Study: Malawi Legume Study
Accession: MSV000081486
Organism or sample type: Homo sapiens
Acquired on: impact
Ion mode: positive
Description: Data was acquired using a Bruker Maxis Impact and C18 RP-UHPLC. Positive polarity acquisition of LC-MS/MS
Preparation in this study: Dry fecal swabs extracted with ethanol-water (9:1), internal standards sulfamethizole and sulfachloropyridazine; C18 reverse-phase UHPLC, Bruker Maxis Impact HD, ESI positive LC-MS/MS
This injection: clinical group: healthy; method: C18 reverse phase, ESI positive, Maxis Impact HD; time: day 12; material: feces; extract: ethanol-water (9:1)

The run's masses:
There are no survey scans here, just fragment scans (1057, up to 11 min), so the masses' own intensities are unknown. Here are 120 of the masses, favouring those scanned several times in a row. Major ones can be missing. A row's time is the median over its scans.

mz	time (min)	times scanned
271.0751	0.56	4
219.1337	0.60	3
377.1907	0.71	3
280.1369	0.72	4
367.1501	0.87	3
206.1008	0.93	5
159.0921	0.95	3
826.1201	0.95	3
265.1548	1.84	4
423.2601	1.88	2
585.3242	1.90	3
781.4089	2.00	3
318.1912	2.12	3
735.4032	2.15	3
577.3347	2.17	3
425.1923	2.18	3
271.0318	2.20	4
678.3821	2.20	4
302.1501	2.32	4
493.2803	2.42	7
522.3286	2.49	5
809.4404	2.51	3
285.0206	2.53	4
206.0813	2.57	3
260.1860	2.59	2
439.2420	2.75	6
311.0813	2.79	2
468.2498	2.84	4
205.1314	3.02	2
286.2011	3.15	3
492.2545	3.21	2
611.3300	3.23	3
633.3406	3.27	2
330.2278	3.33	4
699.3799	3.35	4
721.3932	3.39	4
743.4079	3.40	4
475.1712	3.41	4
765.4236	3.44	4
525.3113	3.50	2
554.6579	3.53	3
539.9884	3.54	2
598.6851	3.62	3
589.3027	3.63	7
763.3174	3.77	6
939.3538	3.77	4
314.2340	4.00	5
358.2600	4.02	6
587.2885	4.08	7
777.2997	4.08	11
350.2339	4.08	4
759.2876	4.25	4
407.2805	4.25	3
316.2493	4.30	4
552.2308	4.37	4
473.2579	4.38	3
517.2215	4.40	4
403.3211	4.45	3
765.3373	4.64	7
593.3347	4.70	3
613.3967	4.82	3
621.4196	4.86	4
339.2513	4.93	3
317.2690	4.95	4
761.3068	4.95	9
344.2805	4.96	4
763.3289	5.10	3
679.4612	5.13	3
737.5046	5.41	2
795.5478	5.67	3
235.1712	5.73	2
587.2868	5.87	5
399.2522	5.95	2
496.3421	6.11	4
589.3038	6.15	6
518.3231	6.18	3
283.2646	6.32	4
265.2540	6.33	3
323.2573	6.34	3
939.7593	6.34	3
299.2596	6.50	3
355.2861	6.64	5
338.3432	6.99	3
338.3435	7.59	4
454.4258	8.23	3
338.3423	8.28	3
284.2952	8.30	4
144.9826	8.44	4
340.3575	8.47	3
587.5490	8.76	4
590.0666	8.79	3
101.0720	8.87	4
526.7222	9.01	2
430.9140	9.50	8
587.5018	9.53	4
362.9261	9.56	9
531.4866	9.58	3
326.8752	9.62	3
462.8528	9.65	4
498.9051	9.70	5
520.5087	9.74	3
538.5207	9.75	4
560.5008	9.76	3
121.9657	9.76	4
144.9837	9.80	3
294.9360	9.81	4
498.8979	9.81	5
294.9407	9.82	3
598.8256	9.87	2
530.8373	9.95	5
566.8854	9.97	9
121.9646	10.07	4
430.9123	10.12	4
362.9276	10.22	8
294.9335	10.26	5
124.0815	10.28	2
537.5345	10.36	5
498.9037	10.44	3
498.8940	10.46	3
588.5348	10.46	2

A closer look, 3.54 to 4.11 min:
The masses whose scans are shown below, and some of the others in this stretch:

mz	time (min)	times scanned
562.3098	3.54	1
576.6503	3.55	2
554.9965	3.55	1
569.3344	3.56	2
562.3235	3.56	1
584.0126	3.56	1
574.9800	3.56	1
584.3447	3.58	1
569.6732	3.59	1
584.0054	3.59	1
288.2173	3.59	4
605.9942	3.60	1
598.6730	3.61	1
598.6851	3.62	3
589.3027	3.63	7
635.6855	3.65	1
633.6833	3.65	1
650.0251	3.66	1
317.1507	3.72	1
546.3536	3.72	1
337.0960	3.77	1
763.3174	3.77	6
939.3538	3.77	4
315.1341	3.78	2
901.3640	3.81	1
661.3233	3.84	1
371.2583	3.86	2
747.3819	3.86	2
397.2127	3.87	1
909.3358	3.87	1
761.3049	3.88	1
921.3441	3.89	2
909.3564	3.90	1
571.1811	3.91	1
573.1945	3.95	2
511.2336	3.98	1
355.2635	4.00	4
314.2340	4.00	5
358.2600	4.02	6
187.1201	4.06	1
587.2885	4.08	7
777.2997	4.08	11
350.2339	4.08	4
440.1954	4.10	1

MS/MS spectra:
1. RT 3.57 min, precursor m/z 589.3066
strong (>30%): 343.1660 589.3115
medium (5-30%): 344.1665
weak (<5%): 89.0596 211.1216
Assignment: [M+H]+ of C33H40N4O6; best candidate, uncertain: C=CC1=C(C)C(CC2=NC(=Cc3[nH]c(CC4NC(=O)C(C)=C4CC)c(C)c3CCC(=O)O)C(CCC(=O)O)=C2C)NC1=O.
Peak formulas, by exact mass: 343.1660 C19H23N2O4+ | 211.1216 C14H15N2+
Chance of each structure for C33H40N4O6 [M+H]+: C=CC1=C(C)C(CC2=NC(=Cc3[nH]c(CC4NC(=O)C(C)=C4CC)c(C)c3CCC(=O)O)C(CCC(=O)O)=C2C)NC1=O: 57% | something else: 43%

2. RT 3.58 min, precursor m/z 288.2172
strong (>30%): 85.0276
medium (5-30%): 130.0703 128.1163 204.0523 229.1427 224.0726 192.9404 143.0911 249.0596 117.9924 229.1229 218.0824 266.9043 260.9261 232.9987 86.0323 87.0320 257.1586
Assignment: Precursor loses C3H9N to 229.1427. Candidate ion formulas, none certain: C15H30NO4+, score 0.09. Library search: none.

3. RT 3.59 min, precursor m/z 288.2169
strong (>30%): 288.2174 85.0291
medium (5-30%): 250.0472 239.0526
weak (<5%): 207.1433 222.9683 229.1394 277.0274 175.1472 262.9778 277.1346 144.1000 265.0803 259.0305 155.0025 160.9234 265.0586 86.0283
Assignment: The ion is C15H30NO4+.
Peak formulas, by exact mass: 288.2174 C15H30NO4+ precursor | 175.1472 C13H19+ | 85.0291 C4H5O2+

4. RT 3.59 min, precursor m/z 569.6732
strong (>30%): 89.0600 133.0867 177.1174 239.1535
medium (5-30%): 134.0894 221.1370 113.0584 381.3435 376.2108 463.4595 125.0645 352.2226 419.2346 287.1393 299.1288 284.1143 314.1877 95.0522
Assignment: Low-mass fragments fit 133.0867 C6H13O3+, 89.0600 C4H9O2+. Often a marker: 133.0867 (polyethylene glycol unit), 89.0600 (polyethylene glycol unit); isomers are possible. No confident formula. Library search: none.

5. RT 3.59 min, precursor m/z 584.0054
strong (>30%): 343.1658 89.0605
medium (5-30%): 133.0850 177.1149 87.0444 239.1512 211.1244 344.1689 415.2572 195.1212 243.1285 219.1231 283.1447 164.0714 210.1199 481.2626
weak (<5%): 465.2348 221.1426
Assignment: Low-mass fragments fit 89.0605 C4H9O2+, 87.0444 C4H7O2+. Often a marker: 89.0605 (polyethylene glycol unit); isomers are possible. No confident formula. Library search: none.

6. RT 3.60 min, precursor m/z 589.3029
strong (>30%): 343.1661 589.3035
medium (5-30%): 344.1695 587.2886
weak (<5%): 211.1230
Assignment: [M+H]+ of C33H40N4O6; best candidate, uncertain: C=CC1=C(C)C(CC2=NC(=Cc3[nH]c(CC4NC(=O)C(C)=C4CC)c(C)c3CCC(=O)O)C(CCC(=O)O)=C2C)NC1=O.
Peak formulas, by exact mass: 589.3035 C33H41N4O6+ precursor | 343.1661 C19H23N2O4+ | 211.1230 C14H15N2+
Chance of each structure for C33H40N4O6 [M+H]+: C=CC1=C(C)C(CC2=NC(=Cc3[nH]c(CC4NC(=O)C(C)=C4CC)c(C)c3CCC(=O)O)C(CCC(=O)O)=C2C)NC1=O: 59% | something else: 41%

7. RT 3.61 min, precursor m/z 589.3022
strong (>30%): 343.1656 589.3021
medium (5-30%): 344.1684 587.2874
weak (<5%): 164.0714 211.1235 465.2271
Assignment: [M+H]+ of C33H40N4O6; best candidate, uncertain: C=CC1=C(C)C(CC2=NC(=Cc3[nH]c(CC4NC(=O)C(C)=C4CC)c(C)c3CCC(=O)O)C(CCC(=O)O)=C2C)NC1=O.
Peak formulas, by exact mass: 589.3021 C33H41N4O6+ precursor | 465.2271 C28H33O6+ (loss of C5H8N4) | 343.1656 C19H23N2O4+ | 211.1235 C14H15N2+ | 164.0714 C9H10NO2+
Chance of each structure for C33H40N4O6 [M+H]+: C=CC1=C(C)C(CC2=NC(=Cc3[nH]c(CC4NC(=O)C(C)=C4CC)c(C)c3CCC(=O)O)C(CCC(=O)O)=C2C)NC1=O: 59% | something else: 41%

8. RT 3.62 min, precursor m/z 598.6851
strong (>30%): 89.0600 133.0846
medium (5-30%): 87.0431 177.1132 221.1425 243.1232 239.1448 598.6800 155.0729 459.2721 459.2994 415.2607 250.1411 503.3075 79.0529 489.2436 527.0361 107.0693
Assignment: Low-mass fragments fit 107.0693 C4H11O3+, 89.0600 C4H9O2+, 87.0431 C4H7O2+. Often a marker: 89.0600 (polyethylene glycol unit); isomers are possible. No confident formula. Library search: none.

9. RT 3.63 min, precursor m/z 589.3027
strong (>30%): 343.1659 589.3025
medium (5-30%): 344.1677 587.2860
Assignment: [M+H]+ of C33H40N4O6; best candidate, uncertain: C=CC1=C(C)C(CC2=NC(=Cc3[nH]c(CC4NC(=O)C(C)=C4CC)c(C)c3CCC(=O)O)C(CCC(=O)O)=C2C)NC1=O.
Peak formulas, by exact mass: 589.3025 C33H41N4O6+ precursor | 343.1659 C19H23N2O4+
Chance of each structure for C33H40N4O6 [M+H]+: C=CC1=C(C)C(CC2=NC(=Cc3[nH]c(CC4NC(=O)C(C)=C4CC)c(C)c3CCC(=O)O)C(CCC(=O)O)=C2C)NC1=O: 59% | something else: 41%

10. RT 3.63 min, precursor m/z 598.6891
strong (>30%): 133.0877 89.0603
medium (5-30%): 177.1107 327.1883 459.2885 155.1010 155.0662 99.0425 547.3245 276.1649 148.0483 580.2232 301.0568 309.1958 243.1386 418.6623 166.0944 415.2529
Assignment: Low-mass fragments fit 89.0603 C4H9O2+. Often a marker: 89.0603 (polyethylene glycol unit); isomers are possible. No confident formula. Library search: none.

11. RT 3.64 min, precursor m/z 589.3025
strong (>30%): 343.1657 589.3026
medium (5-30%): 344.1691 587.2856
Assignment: [M+H]+ of C33H40N4O6; best candidate, uncertain: C=CC1=C(C)C(CC2=NC(=Cc3[nH]c(CC4NC(=O)C(C)=C4CC)c(C)c3CCC(=O)O)C(CCC(=O)O)=C2C)NC1=O.
Peak formulas, by exact mass: 589.3026 C33H41N4O6+ precursor | 343.1657 C19H23N2O4+
Chance of each structure for C33H40N4O6 [M+H]+: C=CC1=C(C)C(CC2=NC(=Cc3[nH]c(CC4NC(=O)C(C)=C4CC)c(C)c3CCC(=O)O)C(CCC(=O)O)=C2C)NC1=O: 59% | something else: 41%

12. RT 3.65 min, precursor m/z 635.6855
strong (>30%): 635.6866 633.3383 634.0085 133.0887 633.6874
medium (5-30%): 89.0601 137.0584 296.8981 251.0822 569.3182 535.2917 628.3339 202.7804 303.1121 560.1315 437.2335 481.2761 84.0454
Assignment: Low-mass fragments fit 89.0601 C4H9O2+, 84.0454 C4H6NO+. Often a marker: 89.0601 (polyethylene glycol unit); isomers are possible. No confident formula. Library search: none.

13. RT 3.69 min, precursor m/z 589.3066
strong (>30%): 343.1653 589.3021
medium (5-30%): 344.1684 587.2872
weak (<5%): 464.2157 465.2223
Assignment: [M+H]+ of C33H40N4O6; best candidate, uncertain: C=CC1=C(C)C(CC2=NC(=Cc3[nH]c(CC4NC(=O)C(C)=C4CC)c(C)c3CCC(=O)O)C(CCC(=O)O)=C2C)NC1=O. Likely class: Tetrapyrroles and derivatives.
Peak formulas, by exact mass: 589.3021 C33H41N4O6+ precursor | 464.2157 C26H30N3O5+ (loss of C7H11NO) | 343.1653 C19H23N2O4+
Chance of each structure for C33H40N4O6 [M+H]+: C=CC1=C(C)C(CC2=NC(=Cc3[nH]c(CC4NC(=O)C(C)=C4CC)c(C)c3CCC(=O)O)C(CCC(=O)O)=C2C)NC1=O: 59% | something else: 41%

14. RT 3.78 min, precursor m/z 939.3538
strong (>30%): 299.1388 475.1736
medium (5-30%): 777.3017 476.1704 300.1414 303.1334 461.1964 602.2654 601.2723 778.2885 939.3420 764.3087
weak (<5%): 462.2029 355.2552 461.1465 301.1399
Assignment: Tentative composition C45H55N4O18+.
Peak formulas, by exact mass: 939.3420 C45H55N4O18+ precursor | 355.2552 C14H35N4O6+ | 303.1334 C16H19N2O4+ | 301.1399 C13H21N2O6+ | 299.1388 C17H19N2O3+

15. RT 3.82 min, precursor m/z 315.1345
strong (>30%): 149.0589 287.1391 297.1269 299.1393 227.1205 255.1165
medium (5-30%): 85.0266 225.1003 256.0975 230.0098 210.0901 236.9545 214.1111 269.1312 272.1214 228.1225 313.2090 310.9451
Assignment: C17H19N2O4+; most likely C17H18N2O4 as [M+H]+. No structure assigned.

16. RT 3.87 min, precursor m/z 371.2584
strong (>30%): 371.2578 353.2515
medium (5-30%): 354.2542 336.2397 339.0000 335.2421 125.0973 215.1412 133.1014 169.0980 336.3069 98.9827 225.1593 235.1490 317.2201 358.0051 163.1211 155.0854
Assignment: The ion is C24H35O3+.

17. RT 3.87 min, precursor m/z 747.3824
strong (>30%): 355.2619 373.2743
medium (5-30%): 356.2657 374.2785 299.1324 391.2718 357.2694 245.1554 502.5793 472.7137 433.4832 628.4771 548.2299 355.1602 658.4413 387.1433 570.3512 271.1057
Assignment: C36H59O16+; most likely C36H58O16 as [M+H]+. No structure assigned. Likely class: Steroids and steroid derivatives.
Peak formulas, by exact mass: 391.2718 C20H39O7+ | 387.1433 C21H23O7+ | 373.2743 C24H37O3+ | 355.2619 C24H35O2+ | 355.1602 C14H27O10+ | 299.1324 C11H23O9+ | 245.1554 C16H21O2+

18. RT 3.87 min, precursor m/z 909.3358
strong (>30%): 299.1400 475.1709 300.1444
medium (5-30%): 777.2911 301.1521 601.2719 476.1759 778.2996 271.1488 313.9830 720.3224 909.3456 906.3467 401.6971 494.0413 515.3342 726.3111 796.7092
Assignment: Precursor loses C5H8O4 to 777.2911. No confident formula. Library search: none.

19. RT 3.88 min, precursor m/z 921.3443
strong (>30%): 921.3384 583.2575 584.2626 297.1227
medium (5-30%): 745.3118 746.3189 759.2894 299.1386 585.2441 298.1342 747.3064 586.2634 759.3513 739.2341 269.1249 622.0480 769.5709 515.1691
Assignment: Tentative composition C42H58NaO21+. This scan alone may not settle the call.
Peak formulas, by exact mass: 921.3384 C42H58NaO21+ precursor | 759.3513 C38H56NaO14+ (loss of C4H2O7) | 739.2341 C30H43O21+ (loss of C12H15Na) | 585.2441 C33H38NaO8+ | 515.1691 C28H28NaO8+ | 299.1386 C20H20NaO+ | 269.1249 C10H21O8+

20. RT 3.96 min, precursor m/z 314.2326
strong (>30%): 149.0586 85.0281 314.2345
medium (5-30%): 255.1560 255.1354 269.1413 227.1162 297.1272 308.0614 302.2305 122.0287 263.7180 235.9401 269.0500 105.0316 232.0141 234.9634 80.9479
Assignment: Tentative composition C17H32NO4+. Likely class: Fatty Acyls.
Peak formulas, by exact mass: 314.2345 C17H32NO4+ precursor | 149.0586 C9H9O2+ | 85.0281 C4H5O2+

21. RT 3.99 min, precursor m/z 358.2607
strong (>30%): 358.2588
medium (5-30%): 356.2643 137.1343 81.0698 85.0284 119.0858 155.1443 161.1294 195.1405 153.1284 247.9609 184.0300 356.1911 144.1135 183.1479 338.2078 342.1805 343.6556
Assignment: Tentative composition C19H36NO5+. This scan alone may not settle the call.

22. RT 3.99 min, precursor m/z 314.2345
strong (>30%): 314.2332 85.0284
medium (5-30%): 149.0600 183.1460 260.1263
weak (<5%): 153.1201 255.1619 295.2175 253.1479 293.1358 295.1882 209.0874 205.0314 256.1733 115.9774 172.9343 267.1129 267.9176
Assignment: The ion is C17H32NO4+. This scan alone may not settle the call.
Peak formulas, by exact mass: 314.2332 C17H32NO4+ precursor | 149.0600 C9H9O2+ | 85.0284 C4H5O2+

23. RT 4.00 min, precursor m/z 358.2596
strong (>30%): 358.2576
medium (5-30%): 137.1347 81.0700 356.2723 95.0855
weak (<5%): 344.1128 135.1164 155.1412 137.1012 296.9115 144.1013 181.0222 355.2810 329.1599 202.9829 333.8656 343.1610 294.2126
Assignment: Tentative composition C19H36NO5+. This scan alone may not settle the call.

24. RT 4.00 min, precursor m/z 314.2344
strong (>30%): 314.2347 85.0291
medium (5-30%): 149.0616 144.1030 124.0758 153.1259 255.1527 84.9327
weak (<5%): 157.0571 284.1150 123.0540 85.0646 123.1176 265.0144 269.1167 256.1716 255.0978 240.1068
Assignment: Tentative composition C17H32NO4+.
Peak formulas, by exact mass: 314.2347 C17H32NO4+ precursor | 144.1030 C7H14NO2+ (loss of C10H18O2) | 124.0758 C7H10NO+ (loss of C10H22O3) | 123.1176 C9H15+ (loss of C8H17NO4) | 85.0646 C5H9O+ | 85.0291 C4H5O2+

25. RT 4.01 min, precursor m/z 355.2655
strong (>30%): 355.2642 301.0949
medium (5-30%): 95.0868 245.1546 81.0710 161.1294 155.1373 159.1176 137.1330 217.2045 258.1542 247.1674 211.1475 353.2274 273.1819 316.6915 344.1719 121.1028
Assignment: Tentative composition C24H35O2+. This scan alone may not settle the call.

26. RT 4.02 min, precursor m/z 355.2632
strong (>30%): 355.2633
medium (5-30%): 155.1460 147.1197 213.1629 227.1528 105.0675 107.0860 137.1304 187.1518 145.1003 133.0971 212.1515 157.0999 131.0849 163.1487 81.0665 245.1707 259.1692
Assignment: Tentative composition C24H35O2+.

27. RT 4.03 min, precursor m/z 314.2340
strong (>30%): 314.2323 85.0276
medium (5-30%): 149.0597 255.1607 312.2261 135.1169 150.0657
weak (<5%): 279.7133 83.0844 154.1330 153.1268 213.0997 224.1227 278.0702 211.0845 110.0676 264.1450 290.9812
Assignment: Tentative composition C17H32NO4+.
Peak formulas, by exact mass: 314.2323 C17H32NO4+ precursor | 255.1607 C14H23O4+ (loss of C3H9N) | 153.1268 C10H17O+ (loss of C7H15NO3) | 149.0597 C9H9O2+ | 135.1169 C10H15+ (loss of C7H17NO4) | 85.0276 C4H5O2+ | 83.0844 C6H11+

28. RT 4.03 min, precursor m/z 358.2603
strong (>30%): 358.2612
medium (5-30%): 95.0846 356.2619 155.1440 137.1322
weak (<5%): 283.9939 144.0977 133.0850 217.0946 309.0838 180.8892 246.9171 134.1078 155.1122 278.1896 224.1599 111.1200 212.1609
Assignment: Tentative composition C19H36NO5+. This scan alone may not settle the call.

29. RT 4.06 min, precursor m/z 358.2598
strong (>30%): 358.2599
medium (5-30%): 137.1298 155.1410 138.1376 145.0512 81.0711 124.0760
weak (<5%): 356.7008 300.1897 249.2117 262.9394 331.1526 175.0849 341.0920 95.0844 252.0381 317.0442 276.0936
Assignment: Tentative composition C19H36NO5+. This scan alone may not settle the call.

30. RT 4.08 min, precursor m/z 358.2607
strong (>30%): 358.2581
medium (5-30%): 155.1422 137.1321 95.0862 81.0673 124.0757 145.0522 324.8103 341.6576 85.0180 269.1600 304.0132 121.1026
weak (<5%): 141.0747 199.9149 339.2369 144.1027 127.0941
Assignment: Tentative composition C19H36NO5+. This scan alone may not settle the call.

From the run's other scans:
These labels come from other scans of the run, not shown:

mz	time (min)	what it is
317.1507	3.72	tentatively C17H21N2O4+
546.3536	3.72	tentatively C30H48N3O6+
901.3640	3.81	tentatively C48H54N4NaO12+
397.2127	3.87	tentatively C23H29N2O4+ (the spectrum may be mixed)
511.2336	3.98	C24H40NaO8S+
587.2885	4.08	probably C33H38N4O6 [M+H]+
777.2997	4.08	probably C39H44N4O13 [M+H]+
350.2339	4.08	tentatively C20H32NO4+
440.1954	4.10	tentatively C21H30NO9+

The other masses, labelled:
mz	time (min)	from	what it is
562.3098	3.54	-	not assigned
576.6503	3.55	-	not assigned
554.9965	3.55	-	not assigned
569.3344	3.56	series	probably an ethoxylated polymer, in a series 44.026 Da apart in neutral mass
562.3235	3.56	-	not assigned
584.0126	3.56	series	probably an ethoxylated polymer, in a series 44.026 Da apart in neutral mass
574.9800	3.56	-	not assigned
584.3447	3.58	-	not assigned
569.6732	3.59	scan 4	not assigned
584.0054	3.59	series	probably an ethoxylated polymer, in a series 44.026 Da apart in neutral mass
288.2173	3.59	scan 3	C15H30NO4+
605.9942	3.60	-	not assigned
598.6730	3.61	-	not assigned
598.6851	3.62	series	probably an ethoxylated polymer, in a series 44.026 Da apart in neutral mass
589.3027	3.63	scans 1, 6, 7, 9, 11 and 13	tentatively C=CC1=C(C)C(CC2=NC(=Cc3[nH]c(CC4NC(=O)C(C)=C4CC)c(C)c3CCC(=O)O)C(CCC(=O)O)=C2C)NC1=O, C33H40N4O6 [M+H]+
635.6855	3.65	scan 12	not assigned
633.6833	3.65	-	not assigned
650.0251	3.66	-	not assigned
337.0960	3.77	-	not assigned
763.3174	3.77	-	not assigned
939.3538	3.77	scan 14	tentatively C45H55N4O18+
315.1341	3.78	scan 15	probably C17H18N2O4 [M+H]+
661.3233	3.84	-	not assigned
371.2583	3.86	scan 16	probably C24H35O3+
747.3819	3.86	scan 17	probably C36H58O16 [M+H]+
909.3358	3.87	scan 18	not assigned
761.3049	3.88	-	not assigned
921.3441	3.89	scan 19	tentatively C42H58NaO21+
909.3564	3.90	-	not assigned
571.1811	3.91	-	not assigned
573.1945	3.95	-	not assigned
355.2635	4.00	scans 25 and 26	tentatively C24H35O2+
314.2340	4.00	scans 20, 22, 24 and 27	tentatively C17H32NO4+
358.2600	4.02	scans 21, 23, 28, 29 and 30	tentatively C19H36NO5+
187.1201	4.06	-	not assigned